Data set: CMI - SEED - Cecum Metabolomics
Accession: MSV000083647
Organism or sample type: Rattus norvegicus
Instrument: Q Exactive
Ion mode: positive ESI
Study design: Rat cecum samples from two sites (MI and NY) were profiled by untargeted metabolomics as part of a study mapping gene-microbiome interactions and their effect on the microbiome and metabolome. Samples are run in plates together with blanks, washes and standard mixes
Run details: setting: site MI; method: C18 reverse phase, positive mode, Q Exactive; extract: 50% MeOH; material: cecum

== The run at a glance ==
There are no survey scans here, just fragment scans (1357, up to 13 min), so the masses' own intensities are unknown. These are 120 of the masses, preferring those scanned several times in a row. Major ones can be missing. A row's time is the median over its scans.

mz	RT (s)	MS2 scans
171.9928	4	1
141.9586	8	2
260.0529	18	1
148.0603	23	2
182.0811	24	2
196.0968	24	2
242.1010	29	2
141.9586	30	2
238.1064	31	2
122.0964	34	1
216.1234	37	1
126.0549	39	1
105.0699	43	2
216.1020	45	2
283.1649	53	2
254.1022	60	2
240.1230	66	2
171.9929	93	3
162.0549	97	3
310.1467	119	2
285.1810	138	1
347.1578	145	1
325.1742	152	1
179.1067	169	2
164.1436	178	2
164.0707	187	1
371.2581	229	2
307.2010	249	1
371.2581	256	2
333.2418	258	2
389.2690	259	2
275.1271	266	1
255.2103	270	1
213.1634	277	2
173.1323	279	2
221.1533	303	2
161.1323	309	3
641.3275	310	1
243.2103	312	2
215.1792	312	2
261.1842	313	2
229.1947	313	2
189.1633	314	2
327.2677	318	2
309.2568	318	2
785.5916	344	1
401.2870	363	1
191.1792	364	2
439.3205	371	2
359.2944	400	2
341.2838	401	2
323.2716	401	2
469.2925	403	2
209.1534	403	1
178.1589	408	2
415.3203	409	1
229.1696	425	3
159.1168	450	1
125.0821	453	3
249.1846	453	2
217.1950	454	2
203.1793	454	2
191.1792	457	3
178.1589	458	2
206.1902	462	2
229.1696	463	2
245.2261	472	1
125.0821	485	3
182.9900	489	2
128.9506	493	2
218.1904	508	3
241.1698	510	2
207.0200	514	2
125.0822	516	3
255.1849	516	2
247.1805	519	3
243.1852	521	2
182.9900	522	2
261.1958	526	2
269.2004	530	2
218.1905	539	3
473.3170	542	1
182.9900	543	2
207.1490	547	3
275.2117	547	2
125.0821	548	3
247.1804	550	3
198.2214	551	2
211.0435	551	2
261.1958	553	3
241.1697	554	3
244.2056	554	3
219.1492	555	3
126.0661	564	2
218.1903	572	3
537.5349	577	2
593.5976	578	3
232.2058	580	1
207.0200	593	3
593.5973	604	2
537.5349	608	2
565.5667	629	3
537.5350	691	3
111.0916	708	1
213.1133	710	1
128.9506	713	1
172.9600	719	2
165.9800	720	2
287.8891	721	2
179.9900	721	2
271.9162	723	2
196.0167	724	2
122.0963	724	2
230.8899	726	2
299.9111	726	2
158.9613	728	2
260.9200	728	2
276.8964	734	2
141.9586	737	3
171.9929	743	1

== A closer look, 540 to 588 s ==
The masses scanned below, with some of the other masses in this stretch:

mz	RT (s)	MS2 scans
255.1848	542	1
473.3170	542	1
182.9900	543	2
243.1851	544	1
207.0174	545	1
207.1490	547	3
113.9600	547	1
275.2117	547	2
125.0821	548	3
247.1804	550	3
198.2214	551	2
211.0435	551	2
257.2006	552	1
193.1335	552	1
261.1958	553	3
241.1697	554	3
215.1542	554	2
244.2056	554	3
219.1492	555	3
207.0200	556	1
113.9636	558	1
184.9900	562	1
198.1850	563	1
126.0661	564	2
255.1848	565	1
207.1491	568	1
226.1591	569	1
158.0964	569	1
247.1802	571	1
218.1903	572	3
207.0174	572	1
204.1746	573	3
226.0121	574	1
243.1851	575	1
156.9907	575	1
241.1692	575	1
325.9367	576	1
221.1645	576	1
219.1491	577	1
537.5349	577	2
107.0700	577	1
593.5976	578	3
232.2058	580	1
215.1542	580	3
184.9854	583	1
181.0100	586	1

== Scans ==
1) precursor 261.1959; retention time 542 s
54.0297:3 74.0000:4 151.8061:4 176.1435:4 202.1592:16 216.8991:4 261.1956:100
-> Likely formula C16H24N2O ([M+H]+, ion C16H25N2O+). Confidence 0.78.
Annotated peaks:
m/z 176.1435 C12H18N+ (loss of C4H7NO)
m/z 202.1592 C14H20N+ (loss of C2H5NO)
m/z 261.1956 precursor

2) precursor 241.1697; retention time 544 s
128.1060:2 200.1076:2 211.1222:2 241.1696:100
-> [M+H]+ of C16H20N2; best candidate, uncertain: N,n,n',n'-tetramethylbenzidine, CN(C)c1ccc(-c2ccc(N(C)C)cc2)cc1.

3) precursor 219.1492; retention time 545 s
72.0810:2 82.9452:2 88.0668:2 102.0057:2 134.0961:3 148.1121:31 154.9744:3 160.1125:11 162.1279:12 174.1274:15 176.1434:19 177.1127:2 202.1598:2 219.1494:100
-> Likely formula C13H18N2O ([M+H]+, ion C13H19N2O+). Confidence 0.85.
Annotated peaks:
m/z 72.0810 C4H10N+
m/z 134.0961 C9H12N+ (loss of C4H7NO)
m/z 148.1121 C10H14N+ (loss of C3H5NO)
m/z 160.1125 C11H14N+ (loss of C2H5NO)
m/z 162.1279 C11H16N+ (loss of C2H3NO)
m/z 174.1274 C12H16N+ (loss of CH3NO)
m/z 176.1434 C12H18N+ (loss of HNCO)
m/z 219.1494 precursor

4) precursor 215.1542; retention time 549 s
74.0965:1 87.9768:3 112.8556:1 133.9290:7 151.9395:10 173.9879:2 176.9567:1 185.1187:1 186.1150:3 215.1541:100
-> Reads as inorganic or metal-containing ion. Confidence 0.80.

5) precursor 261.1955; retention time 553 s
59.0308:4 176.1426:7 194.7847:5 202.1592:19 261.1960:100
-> Likely formula C16H24N2O ([M+H]+, ion C16H25N2O+). Confidence 0.82.
Annotated peaks:
m/z 176.1426 C12H18N+ (loss of C4H7NO)
m/z 202.1592 C14H20N+ (loss of C2H5NO)
m/z 261.1960 precursor

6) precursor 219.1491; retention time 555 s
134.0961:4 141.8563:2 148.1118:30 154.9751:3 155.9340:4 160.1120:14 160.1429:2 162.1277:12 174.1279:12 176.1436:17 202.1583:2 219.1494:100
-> Likely formula C13H18N2O ([M+H]+, ion C13H19N2O+). Confidence 0.85.
Annotated peaks:
m/z 134.0961 C9H12N+ (loss of C4H7NO)
m/z 148.1118 C10H14N+ (loss of C3H5NO)
m/z 160.1120 C11H14N+ (loss of C2H5NO)
m/z 162.1277 C11H16N+ (loss of C2H3NO)
m/z 174.1279 C12H16N+ (loss of CH3NO)
m/z 176.1436 C12H18N+ (loss of HNCO)
m/z 219.1494 precursor

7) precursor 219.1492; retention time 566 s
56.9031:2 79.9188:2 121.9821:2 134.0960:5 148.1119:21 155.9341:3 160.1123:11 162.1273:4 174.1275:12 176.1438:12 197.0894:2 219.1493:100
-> Likely formula C13H18N2O ([M+H]+, ion C13H19N2O+). Confidence 0.83.
Annotated peaks:
m/z 134.0960 C9H12N+ (loss of C4H7NO)
m/z 148.1119 C10H14N+ (loss of C3H5NO)
m/z 160.1123 C11H14N+ (loss of C2H5NO)
m/z 162.1273 C11H16N+ (loss of C2H3NO)
m/z 174.1275 C12H16N+ (loss of CH3NO)
m/z 176.1438 C12H18N+ (loss of HNCO)
m/z 219.1493 precursor

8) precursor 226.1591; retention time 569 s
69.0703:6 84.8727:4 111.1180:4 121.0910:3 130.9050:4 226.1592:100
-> Best ion formula, uncertain: C16H20N+.

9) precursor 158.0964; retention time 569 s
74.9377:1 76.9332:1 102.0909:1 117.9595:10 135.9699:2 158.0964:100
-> Reads as inorganic or metal-containing ion. Confidence 0.80.

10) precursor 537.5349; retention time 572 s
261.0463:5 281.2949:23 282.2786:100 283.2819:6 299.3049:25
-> [M+H]+ of C34H68N2O2; a weak lead is N-[2-(hexadecanoylamino)ethyl]hexadecanamide, CCCCCCCCCCCCCCCC(=O)NCCNC(=O)CCCCCCCCCCCCCCC or something close to it. Confidence 0.68. Likely class: Fatty Acyls.
Annotated peaks:
m/z 281.2949 C18H37N2+
m/z 282.2786 C18H36NO+
m/z 299.3049 C18H39N2O+

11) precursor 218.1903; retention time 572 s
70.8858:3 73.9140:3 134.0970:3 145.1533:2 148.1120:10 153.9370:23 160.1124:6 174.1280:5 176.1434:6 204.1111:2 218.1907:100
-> Likely formula C15H23N ([M+H]+, ion C15H24N+).

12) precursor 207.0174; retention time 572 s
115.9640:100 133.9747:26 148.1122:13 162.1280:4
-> Reads as inorganic or metal-containing ion. Confidence 0.80.

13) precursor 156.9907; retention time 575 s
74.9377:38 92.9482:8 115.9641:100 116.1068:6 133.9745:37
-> Reads as inorganic or metal-containing ion. Confidence 0.80.

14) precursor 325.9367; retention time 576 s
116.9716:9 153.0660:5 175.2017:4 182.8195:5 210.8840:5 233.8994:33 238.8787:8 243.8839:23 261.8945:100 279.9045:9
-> Reads as inorganic or metal-containing ion. Confidence 0.80.

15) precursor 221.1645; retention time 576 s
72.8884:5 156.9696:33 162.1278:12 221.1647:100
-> Best ion formula, uncertain: C13H21N2O+.

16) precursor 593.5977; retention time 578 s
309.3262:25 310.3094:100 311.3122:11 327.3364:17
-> Likely CCCCCCCCCCCCCCCCCC(=O)NCCNC(=O)CCCCCCCCCCCCCCCCC or a close isomer (C38H76N2O2, [M+H]+). Confidence 0.75. Likely class: Fatty Acyls.
Annotated peaks:
m/z 309.3262 C20H41N2+
m/z 310.3094 C20H40NO+
m/z 327.3364 C20H43N2O+

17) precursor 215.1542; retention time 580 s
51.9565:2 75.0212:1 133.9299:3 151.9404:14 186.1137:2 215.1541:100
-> Reads as inorganic or metal-containing ion. This scan alone may not settle the call. Confidence 0.78.

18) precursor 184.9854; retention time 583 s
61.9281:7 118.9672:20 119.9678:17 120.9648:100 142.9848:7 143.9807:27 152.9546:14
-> Reads as inorganic or metal-containing ion. Confidence 0.80.

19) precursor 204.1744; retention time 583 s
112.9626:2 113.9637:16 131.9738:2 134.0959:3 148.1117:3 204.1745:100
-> Best ion formula, uncertain: C14H22N+.

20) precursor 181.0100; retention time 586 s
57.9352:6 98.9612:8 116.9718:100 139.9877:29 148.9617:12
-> Reads as inorganic or metal-containing ion. Confidence 0.80.

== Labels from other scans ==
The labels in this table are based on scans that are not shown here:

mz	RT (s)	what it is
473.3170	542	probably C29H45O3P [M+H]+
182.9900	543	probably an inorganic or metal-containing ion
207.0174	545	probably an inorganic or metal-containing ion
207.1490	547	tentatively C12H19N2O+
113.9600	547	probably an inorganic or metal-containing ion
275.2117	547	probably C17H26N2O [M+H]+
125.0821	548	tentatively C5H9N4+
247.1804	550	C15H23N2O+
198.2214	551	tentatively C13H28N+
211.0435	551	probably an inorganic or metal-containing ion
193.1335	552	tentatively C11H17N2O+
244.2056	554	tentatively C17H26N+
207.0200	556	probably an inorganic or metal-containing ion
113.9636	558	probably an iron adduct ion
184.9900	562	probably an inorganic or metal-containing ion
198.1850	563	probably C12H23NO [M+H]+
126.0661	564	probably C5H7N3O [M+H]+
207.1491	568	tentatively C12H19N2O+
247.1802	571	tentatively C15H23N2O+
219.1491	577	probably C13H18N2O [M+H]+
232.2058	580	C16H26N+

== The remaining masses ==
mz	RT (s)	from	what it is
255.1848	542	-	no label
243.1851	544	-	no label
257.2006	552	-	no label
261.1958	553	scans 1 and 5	probably C16H24N2O [M+H]+
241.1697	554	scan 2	tentatively N,n,n',n'-tetramethylbenzidine, C16H20N2 [M+H]+, usually a lab contaminant
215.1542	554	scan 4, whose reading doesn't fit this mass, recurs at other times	no label (perhaps background, or a peak's tail)
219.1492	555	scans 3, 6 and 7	probably C13H18N2O [M+H]+
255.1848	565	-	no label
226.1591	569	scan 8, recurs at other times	tentatively C16H20N+ (perhaps background, or a peak's tail)
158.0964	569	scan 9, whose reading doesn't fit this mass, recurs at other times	no label (perhaps background, or a peak's tail)
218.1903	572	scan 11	probably C15H23N [M+H]+
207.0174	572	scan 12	probably an inorganic or metal-containing ion
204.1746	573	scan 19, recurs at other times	tentatively C14H22N+ (perhaps background, or a peak's tail)
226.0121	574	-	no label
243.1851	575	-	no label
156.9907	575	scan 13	probably an inorganic or metal-containing ion
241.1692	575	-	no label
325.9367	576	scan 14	probably an inorganic or metal-containing ion
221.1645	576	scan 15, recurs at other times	tentatively C13H21N2O+ (perhaps background, or a peak's tail)
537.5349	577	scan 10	tentatively N-[2-(hexadecanoylamino)ethyl]hexadecanamide or an isomer, C34H68N2O2 [M+H]+, usually a lab contaminant
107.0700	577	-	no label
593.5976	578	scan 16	likely CCCCCCCCCCCCCCCCCC(=O)NCCNC(=O)CCCCCCCCCCCCCCCCC or an isomer, C38H76N2O2 [M+H]+, usually a lab contaminant
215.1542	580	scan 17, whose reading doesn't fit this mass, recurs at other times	no label (perhaps background, or a peak's tail)
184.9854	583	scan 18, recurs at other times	probably an inorganic or metal-containing ion (perhaps background, or a peak's tail)
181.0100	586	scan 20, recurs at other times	probably an inorganic or metal-containing ion (perhaps background, or a peak's tail)